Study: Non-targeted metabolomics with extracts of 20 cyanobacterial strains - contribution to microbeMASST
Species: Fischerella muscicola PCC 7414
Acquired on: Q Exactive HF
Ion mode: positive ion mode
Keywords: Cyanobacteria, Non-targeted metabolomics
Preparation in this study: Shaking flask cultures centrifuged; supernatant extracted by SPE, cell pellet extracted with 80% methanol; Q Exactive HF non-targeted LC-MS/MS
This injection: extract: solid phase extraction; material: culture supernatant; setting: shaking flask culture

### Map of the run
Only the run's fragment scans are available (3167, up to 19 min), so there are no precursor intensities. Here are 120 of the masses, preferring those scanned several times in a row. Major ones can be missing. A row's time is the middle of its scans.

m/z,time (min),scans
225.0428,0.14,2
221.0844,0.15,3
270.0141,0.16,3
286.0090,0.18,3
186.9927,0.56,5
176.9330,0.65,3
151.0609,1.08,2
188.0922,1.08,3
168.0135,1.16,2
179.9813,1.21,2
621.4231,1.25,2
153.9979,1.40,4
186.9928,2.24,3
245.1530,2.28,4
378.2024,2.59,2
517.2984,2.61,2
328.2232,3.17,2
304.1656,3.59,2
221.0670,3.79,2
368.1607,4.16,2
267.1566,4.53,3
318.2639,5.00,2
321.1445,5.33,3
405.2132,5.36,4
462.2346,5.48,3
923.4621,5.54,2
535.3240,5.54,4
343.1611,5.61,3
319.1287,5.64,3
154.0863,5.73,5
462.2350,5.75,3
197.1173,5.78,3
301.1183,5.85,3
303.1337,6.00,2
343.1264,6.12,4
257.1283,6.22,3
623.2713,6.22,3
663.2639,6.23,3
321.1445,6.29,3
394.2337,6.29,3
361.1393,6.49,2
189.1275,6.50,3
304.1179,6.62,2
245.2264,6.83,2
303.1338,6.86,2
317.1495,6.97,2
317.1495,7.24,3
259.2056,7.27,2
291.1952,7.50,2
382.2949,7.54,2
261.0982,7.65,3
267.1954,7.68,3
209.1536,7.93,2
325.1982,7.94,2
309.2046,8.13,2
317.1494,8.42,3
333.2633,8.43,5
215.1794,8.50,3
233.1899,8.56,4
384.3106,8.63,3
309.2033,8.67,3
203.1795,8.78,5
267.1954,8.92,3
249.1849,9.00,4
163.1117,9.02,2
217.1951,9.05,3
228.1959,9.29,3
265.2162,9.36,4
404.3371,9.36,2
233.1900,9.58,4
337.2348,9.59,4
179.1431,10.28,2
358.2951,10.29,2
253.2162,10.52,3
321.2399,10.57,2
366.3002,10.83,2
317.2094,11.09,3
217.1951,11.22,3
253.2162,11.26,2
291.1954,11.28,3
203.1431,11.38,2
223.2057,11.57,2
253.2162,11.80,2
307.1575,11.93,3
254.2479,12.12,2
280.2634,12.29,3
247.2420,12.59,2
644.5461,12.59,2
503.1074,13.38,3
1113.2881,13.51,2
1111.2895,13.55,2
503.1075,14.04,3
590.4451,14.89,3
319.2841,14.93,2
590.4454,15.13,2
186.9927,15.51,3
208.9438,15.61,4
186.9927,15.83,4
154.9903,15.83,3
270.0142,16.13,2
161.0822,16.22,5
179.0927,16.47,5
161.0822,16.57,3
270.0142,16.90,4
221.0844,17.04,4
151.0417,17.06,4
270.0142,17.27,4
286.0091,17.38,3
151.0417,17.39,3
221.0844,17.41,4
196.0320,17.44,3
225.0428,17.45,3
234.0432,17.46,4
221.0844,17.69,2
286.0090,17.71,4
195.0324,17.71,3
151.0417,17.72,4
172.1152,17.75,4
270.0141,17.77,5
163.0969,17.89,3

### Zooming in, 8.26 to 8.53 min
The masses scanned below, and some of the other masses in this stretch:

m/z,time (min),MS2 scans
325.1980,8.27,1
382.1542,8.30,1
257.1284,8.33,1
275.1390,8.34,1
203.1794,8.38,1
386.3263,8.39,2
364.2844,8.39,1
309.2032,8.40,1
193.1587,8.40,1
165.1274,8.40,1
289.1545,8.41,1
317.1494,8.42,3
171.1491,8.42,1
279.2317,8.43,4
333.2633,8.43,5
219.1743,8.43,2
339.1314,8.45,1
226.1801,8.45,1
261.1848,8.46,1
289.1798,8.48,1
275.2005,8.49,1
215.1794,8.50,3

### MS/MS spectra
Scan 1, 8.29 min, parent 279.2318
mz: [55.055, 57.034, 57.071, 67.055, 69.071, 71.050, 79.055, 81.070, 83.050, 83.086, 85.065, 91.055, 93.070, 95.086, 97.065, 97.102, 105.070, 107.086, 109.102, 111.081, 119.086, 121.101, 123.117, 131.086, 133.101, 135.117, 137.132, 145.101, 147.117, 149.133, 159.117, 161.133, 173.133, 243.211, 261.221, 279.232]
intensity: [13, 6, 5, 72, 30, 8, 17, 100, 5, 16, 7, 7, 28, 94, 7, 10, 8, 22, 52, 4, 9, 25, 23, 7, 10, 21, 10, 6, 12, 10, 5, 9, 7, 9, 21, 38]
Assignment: The ion is C18H31O2+. Class: Fatty Acyls.
Peak formulas, by exact mass:
  279.232 precursor
  261.221 C18H29O+ (loss of H2O)
  243.211 C18H27+ (loss of 2 H2O)
  161.133 C12H17+
  149.133 C11H17+
  147.117 C11H15+
  145.101 C11H13+
  137.132 C10H17+
  135.117 C10H15+
  133.101 C10H13+
  131.086 C10H11+
  123.117 C9H15+
  121.101 C9H13+
  119.086 C9H11+
  111.081 C7H11O+
  109.102 C8H13+
  107.086 C8H11+
  105.070 C8H9+
  97.102 C7H13+
  97.065 C6H9O+
  95.086 C7H11+
  93.070 C7H9+
  91.055 C7H7+
  85.065 C5H9O+
  83.086 C6H11+
  83.050 C5H7O+
  81.070 C6H9+
  79.055 C6H7+
  71.050 C4H7O+
  69.071 C5H9+
  67.055 C5H7+
  57.071 C4H9+
  57.034 C3H5O+
  55.055 C4H7+

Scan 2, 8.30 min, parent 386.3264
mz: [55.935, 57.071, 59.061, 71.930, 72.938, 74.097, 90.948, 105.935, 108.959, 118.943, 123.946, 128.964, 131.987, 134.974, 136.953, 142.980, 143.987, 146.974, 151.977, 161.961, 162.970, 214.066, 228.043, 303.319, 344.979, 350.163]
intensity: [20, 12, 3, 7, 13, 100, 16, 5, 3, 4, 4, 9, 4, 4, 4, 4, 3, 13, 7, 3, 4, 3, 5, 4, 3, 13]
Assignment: Tentative composition C22H44NO4+.
Peak formulas, by exact mass:
  74.097 C4H12N+
  57.071 C4H9+

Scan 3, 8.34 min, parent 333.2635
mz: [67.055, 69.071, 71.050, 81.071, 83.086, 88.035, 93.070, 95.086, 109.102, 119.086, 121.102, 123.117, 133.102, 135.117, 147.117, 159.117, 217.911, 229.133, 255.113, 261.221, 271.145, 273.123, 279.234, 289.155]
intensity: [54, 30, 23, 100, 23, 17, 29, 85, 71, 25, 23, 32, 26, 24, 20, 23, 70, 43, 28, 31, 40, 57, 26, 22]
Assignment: Ion C18H37O5+, likely [M+H]+ of C18H36O5; structure open. Class: Fatty Acyls.
Peak formulas, by exact mass:
  279.234 C18H31O2+ (loss of 3 H2O)
  261.221 C18H29O+
  159.117 C12H15+
  147.117 C11H15+
  135.117 C10H15+
  133.102 C10H13+
  123.117 C9H15+
  121.102 C9H13+
  119.086 C9H11+
  109.102 C8H13+
  95.086 C7H11+
  93.070 C7H9+
  83.086 C6H11+
  81.071 C6H9+
  71.050 C4H7O+
  69.071 C5H9+
  67.055 C5H7+

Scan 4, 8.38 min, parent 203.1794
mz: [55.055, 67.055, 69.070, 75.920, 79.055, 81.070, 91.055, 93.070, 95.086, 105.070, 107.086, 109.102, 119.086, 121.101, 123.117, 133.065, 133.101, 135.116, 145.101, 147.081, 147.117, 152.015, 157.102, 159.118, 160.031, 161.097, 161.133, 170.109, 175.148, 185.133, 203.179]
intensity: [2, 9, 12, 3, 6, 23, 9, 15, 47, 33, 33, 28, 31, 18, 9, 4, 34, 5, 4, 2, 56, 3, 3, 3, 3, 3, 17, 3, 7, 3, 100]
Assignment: The ion is C15H23+.
Peak formulas, by exact mass:
  203.179 precursor
  175.148 C13H19+ (loss of C2H4)
  161.133 C12H17+ (loss of C3H6)
  159.118 C12H15+ (loss of C3H8)
  147.117 C11H15+ (loss of C4H8)
  145.101 C11H13+ (loss of C4H10)
  135.116 C10H15+ (loss of C5H8)
  133.101 C10H13+ (loss of C5H10)
  123.117 C9H15+ (loss of C6H8)
  121.101 C9H13+ (loss of C6H10)
  119.086 C9H11+ (loss of C6H12)
  109.102 C8H13+ (loss of C7H10)
  107.086 C8H11+ (loss of C7H12)
  105.070 C8H9+ (loss of C7H14)
  95.086 C7H11+
  93.070 C7H9+
  91.055 C7H7+
  81.070 C6H9+
  79.055 C6H7+
  69.070 C5H9+
  67.055 C5H7+

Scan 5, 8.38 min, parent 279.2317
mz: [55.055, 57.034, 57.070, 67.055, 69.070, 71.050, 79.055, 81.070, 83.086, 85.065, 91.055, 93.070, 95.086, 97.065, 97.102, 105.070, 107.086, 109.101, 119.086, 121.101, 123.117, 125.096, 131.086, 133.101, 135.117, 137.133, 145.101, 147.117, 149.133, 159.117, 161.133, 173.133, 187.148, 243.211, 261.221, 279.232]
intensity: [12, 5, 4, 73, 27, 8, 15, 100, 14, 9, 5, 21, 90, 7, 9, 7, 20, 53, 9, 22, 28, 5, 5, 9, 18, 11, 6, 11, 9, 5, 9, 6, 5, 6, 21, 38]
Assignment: The ion is C18H31O2+. Class: Fatty Acyls.
Peak formulas, by exact mass:
  279.232 precursor
  243.211 C18H27+ (loss of 2 H2O)
  161.133 C12H17+
  149.133 C11H17+
  147.117 C11H15+
  145.101 C11H13+
  137.133 C10H17+
  135.117 C10H15+
  133.101 C10H13+
  131.086 C10H11+
  125.096 C8H13O+
  123.117 C9H15+
  121.101 C9H13+
  119.086 C9H11+
  109.101 C8H13+
  107.086 C8H11+
  105.070 C8H9+
  97.102 C7H13+
  97.065 C6H9O+
  95.086 C7H11+
  93.070 C7H9+
  91.055 C7H7+
  85.065 C5H9O+
  83.086 C6H11+
  81.070 C6H9+
  79.055 C6H7+
  71.050 C4H7O+
  69.070 C5H9+
  67.055 C5H7+
  57.034 C3H5O+
  55.055 C4H7+

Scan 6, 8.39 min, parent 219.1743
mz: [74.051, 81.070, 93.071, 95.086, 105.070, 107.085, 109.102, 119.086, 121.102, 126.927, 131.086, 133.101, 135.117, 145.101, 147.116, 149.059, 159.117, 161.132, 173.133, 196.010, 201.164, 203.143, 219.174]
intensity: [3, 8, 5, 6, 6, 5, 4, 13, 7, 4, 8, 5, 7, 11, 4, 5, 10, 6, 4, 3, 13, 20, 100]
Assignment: The ion is C15H23O+.
Peak formulas, by exact mass:
  219.174 precursor
  203.143 C14H19O+ (loss of CH4)
  201.164 C15H21+ (loss of H2O)
  173.133 C13H17+ (loss of C2H6O)
  159.117 C12H15+ (loss of C3H8O)
  147.116 C11H15+ (loss of C4H8O)
  145.101 C11H13+ (loss of C4H10O)
  135.117 C10H15+ (loss of C5H8O)
  133.101 C10H13+ (loss of C5H10O)
  131.086 C10H11+ (loss of C5H12O)
  121.102 C9H13+ (loss of C6H10O)
  119.086 C9H11+
  109.102 C8H13+
  107.085 C8H11+
  105.070 C8H9+
  95.086 C7H11+
  93.071 C7H9+
  81.070 C6H9+

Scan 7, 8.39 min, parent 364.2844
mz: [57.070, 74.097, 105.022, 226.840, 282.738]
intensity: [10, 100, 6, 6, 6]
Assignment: Tentative composition C22H38NO3+.
Peak formulas, by exact mass:
  74.097 C4H12N+
  57.070 C4H9+

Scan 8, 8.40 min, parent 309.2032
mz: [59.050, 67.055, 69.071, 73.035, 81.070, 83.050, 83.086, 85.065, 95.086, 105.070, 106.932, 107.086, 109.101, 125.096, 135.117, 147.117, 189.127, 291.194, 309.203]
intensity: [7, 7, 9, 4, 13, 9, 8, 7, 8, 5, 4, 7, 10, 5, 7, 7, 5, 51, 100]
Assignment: Tentative formulas, best first: C16H30NaO4+, score 0.12. Neutral losses: H2O to 291.194. Fragments with one fitting formula: 109.101 C8H13+, 107.086 C8H11+, 105.070 C8H9+, 95.086 C7H11+, 85.065 C5H9O+, 83.086 C6H11+, 83.050 C5H7O+, 81.070 C6H9+, 69.071 C5H9+.

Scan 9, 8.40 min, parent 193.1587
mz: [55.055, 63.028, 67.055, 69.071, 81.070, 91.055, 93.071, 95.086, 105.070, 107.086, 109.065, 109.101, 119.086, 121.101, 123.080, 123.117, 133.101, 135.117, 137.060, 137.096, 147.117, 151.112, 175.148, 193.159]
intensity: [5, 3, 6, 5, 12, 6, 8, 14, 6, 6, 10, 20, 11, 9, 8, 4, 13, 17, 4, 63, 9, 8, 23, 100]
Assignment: Ion C13H21O+, likely [M+H]+ of C13H20O; structure open.
Peak formulas, by exact mass:
  193.159 precursor
  175.148 C13H19+ (loss of H2O)
  151.112 C10H15O+ (loss of C3H6)
  147.117 C11H15+ (loss of C2H6O)
  137.096 C9H13O+ (loss of C4H8)
  135.117 C10H15+ (loss of C3H6O)
  133.101 C10H13+ (loss of C3H8O)
  123.117 C9H15+ (loss of C4H6O)
  123.080 C8H11O+ (loss of C5H10)
  121.101 C9H13+ (loss of C4H8O)
  119.086 C9H11+ (loss of C4H10O)
  109.101 C8H13+ (loss of C5H8O)
  109.065 C7H9O+ (loss of C6H12)
  107.086 C8H11+ (loss of C5H10O)
  105.070 C8H9+ (loss of C5H12O)
  95.086 C7H11+ (loss of C6H10O)
  93.071 C7H9+
  91.055 C7H7+
  81.070 C6H9+
  69.071 C5H9+
  67.055 C5H7+
  55.055 C4H7+
Structure candidates for C13H20O [M+H]+, most likely first:
  0.41 beta-ionone, CC(=O)C=CC1=C(C)CCCC1(C)C
  0.59 none of these

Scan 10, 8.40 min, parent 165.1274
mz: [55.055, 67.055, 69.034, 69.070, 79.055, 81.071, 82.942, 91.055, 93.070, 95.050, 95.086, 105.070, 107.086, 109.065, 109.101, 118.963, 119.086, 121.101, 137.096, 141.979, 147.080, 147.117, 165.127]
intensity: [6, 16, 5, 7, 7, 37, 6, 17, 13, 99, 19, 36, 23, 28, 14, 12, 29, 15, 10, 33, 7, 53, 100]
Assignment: The ion is C11H17O+.
Peak formulas, by exact mass:
  165.127 precursor
  147.117 C11H15+ (loss of H2O)
  137.096 C9H13O+ (loss of C2H4)
  121.101 C9H13+ (loss of C2H4O)
  119.086 C9H11+ (loss of C2H6O)
  109.101 C8H13+ (loss of C3H4O)
  109.065 C7H9O+ (loss of C4H8)
  107.086 C8H11+ (loss of C3H6O)
  105.070 C8H9+ (loss of C3H8O)
  95.086 C7H11+ (loss of C4H6O)
  95.050 C6H7O+ (loss of C5H10)
  93.070 C7H9+ (loss of C4H8O)
  91.055 C7H7+ (loss of C4H10O)
  81.071 C6H9+ (loss of C5H8O)
  79.055 C6H7+ (loss of C5H10O)
  69.070 C5H9+ (loss of C6H8O)
  69.034 C4H5O+ (loss of C7H12)
  67.055 C5H7+ (loss of C6H10O)
  55.055 C4H7+

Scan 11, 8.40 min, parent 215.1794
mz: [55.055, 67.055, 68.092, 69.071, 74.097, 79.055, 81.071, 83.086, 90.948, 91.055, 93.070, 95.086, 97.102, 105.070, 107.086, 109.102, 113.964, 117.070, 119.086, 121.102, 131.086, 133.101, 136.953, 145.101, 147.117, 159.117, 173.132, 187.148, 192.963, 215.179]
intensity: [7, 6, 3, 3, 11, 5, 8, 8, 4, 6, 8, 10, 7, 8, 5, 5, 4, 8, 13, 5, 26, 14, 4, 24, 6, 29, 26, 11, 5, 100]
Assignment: The ion is C16H23+.
Peak formulas, by exact mass:
  215.179 precursor
  187.148 C14H19+ (loss of C2H4)
  173.132 C13H17+ (loss of C3H6)
  159.117 C12H15+ (loss of C4H8)
  147.117 C11H15+ (loss of C5H8)
  145.101 C11H13+ (loss of C5H10)
  133.101 C10H13+ (loss of C6H10)
  131.086 C10H11+ (loss of C6H12)
  121.102 C9H13+ (loss of C7H10)
  119.086 C9H11+ (loss of C7H12)
  117.070 C9H9+ (loss of C7H14)
  109.102 C8H13+
  107.086 C8H11+
  105.070 C8H9+
  97.102 C7H13+
  95.086 C7H11+
  93.070 C7H9+
  91.055 C7H7+
  83.086 C6H11+
  81.071 C6H9+
  79.055 C6H7+
  69.071 C5H9+
  67.055 C5H7+
  55.055 C4H7+

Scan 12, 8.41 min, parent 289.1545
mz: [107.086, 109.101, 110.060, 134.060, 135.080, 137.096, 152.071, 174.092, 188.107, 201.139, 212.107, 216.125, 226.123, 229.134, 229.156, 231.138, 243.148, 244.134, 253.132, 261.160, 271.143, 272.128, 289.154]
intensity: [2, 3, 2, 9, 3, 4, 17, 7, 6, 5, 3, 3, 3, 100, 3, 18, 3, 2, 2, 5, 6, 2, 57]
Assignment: The ion is C16H21N2O3+.
Peak formulas, by exact mass:
  289.154 precursor
  261.160 C15H21N2O2+ (loss of CO)
  229.134 C14H17N2O+ (loss of C2H4O2)
  201.139 C13H17N2+ (loss of C3H4O3)
  188.107 C12H14NO+
  174.092 C11H12NO+
  152.071 C8H10NO2+
  137.096 C9H13O+
  134.060 C8H8NO+

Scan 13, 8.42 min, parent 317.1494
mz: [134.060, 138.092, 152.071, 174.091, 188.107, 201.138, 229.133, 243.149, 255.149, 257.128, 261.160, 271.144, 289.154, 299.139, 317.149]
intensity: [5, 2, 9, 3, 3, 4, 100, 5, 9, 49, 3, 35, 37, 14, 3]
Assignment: Ion C17H21N2O4+, likely [M+H]+ of C17H20N2O4; structure open. Class: Tetrapyrroles and derivatives.
Peak formulas, by exact mass:
  317.149 precursor
  271.144 C16H19N2O2+ (loss of CH2O2)
  257.128 C15H17N2O2+ (loss of C2H4O2)
  255.149 C16H19N2O+ (loss of CH2O3)
  243.149 C15H19N2O+ (loss of C2H2O3)
  229.133 C14H17N2O+ (loss of C3H4O3)
  152.071 C8H10NO2+
  134.060 C8H8NO+
Structure candidates for C17H20N2O4 [M+H]+, most likely first:
  0.11 CCC1=C(C)C(=O)NC1=Cc1[nH]c(C=O)c(CCC(=O)O)c1C (in silico)
  0.05 CCC1=C(C)C(=Cc2[nH]c(C=O)c(CCC(=O)O)c2C)NC1=O (in silico)
  0.84 none of these

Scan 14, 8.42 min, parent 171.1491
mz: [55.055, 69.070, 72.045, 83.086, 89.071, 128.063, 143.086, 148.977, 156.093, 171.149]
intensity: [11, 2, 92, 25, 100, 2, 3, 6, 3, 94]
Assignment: Ion C9H19N2O+, likely [M+H]+ of C9H18N2O; structure open.
Peak formulas, by exact mass:
  171.149 precursor
  89.071 C3H9N2O+ (loss of C6H10)
  83.086 C6H11+ (loss of C3H8N2O)
  72.045 C3H6NO+ (loss of C6H13N)
  55.055 C4H7+
Structure candidates for C9H18N2O [M+H]+, most likely first:
  0.28 3-Cyclohexyl-1,1-dimethylurea, CN(C)C(=O)NC1CCCCC1
  0.72 none of these

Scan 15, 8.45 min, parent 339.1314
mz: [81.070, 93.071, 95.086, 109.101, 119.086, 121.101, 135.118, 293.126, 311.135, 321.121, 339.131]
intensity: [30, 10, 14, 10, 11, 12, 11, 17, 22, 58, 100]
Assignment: Comes out with scan 13, and the two masses fit one molecule, C17H20N2O4, as [M+H]+ there and [M+Na]+ here. The ion is then C17H20N2NaO4+.
Peak formulas, by exact mass:
  339.131 precursor
  321.121 C17H18N2NaO3+ (loss of H2O)
  293.126 C16H18N2NaO2+ (loss of CH2O2)
  135.118 C10H15+
  121.101 C9H13+
  119.086 C9H11+
  109.101 C8H13+
  95.086 C7H11+
  93.071 C7H9+
  81.070 C6H9+

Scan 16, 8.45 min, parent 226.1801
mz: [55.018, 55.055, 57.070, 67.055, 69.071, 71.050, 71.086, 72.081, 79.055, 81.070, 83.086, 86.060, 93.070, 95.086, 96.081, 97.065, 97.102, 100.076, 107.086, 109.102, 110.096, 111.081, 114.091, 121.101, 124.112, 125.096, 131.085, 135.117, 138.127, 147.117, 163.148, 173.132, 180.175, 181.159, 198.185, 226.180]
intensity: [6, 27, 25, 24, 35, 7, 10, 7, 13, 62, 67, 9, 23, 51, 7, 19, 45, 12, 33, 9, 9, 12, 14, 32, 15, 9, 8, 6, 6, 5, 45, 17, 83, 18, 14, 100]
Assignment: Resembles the [M+H-H2O]+ spectrum of FA 13:1;O2 (m/z 227.1642); the precursor differs by +HN -O. Ion formula C13H24NO2+. Most simply O replaced by NH (such as acid to amide), position undetermined. The scaffold is a hypothesis.
Peak formulas, by exact mass:
  226.180 precursor
  181.159 C12H21O+ (loss of CH3NO)
  180.175 C12H22N+ (loss of CH2O2)
  163.148 C12H19+ (loss of CH5NO2)
  138.127 C9H16N+ (loss of C4H8O2)
  135.117 C10H15+ (loss of C3H9NO2)
  125.096 C8H13O+
  124.112 C8H14N+
  121.101 C9H13+
  114.091 C6H12NO+
  111.081 C7H11O+
  110.096 C7H12N+
  109.102 C8H13+
  107.086 C8H11+
  100.076 C5H10NO+
  97.102 C7H13+
  97.065 C6H9O+
  96.081 C6H10N+
  95.086 C7H11+
  93.070 C7H9+
  83.086 C6H11+
  81.070 C6H9+
  79.055 C6H7+
  72.081 C4H10N+
  71.086 C5H11+
  71.050 C4H7O+
  69.071 C5H9+
  67.055 C5H7+
  57.070 C4H9+
  55.055 C4H7+
  55.018 C3H3O+

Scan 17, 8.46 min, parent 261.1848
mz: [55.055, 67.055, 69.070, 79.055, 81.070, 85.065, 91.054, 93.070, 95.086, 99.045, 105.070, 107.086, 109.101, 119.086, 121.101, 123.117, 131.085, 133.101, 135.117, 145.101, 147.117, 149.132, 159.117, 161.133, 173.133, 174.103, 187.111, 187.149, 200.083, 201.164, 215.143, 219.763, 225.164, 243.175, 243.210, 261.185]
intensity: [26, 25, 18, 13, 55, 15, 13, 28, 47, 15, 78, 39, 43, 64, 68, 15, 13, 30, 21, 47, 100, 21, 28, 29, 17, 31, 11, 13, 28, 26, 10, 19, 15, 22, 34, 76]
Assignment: The ion is C17H25O2+.
Peak formulas, by exact mass:
  261.185 precursor
  243.175 C17H23O+ (loss of H2O)
  225.164 C17H21+ (loss of 2 H2O)
  201.164 C15H21+ (loss of C2H4O2)
  187.149 C14H19+ (loss of C3H6O2)
  173.133 C13H17+ (loss of C4H8O2)
  161.133 C12H17+
  159.117 C12H15+
  149.132 C11H17+
  147.117 C11H15+
  145.101 C11H13+
  135.117 C10H15+
  133.101 C10H13+
  131.085 C10H11+
  123.117 C9H15+
  121.101 C9H13+
  119.086 C9H11+
  109.101 C8H13+
  107.086 C8H11+
  105.070 C8H9+
  99.045 C5H7O2+
  95.086 C7H11+
  93.070 C7H9+
  91.054 C7H7+
  85.065 C5H9O+
  81.070 C6H9+
  79.055 C6H7+
  69.070 C5H9+
  67.055 C5H7+
  55.055 C4H7+

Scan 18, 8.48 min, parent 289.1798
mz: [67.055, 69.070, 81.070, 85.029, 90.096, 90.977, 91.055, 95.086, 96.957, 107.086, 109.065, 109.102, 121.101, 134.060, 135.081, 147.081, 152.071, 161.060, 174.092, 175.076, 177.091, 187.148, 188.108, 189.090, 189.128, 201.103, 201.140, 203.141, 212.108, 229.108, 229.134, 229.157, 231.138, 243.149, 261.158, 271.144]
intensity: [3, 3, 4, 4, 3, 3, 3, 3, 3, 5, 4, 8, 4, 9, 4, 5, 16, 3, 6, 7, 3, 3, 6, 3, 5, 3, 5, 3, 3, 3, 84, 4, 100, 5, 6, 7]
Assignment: The ion is C18H25O3+. A better scan would help confirm this.

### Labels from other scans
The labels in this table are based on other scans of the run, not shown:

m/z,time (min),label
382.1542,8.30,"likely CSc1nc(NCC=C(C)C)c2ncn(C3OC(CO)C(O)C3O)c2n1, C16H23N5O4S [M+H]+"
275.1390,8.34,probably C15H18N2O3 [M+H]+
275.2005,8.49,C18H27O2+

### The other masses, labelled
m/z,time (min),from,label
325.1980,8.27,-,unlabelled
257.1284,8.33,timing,probably [M+H-H2O]+ of the molecule that gives 275.1390 (C15H18N2O3)
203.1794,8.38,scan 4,C15H23+
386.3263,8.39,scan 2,tentatively C22H44NO4+
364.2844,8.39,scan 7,tentatively C22H38NO3+
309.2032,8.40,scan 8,unlabelled
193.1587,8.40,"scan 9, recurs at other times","probably C13H20O [M+H]+ (perhaps background, or a peak's tail)"
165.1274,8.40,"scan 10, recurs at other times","C11H17O+ (perhaps background, or a peak's tail)"
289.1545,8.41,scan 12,C16H21N2O3+
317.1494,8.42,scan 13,probably C17H20N2O4 [M+H]+
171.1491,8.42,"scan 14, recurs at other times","probably C9H18N2O [M+H]+ (perhaps background, or a peak's tail)"
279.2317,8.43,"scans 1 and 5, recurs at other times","C18H31O2+ (perhaps background, or a peak's tail)"
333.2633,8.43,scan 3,probably C18H36O5 [M+H]+
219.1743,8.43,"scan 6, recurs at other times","C15H23O+ (perhaps background, or a peak's tail)"
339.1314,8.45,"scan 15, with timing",probably [M+Na]+ of the molecule that gives 317.1494 (C17H20N2O4)
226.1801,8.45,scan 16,C13H24NO2+
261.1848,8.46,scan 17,C17H25O2+
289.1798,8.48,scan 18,probably C18H25O3+
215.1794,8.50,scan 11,C16H23+

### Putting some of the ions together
- At 8.34 min, 2 masses probably come from one molecule, C15H18N2O3: 275.1390 [M+H]+ and 257.1284 [M+H-H2O]+.
- At 8.42 min, 2 masses probably come from one molecule, C17H20N2O4: 317.1494 [M+H]+ and 339.1314 [M+Na]+.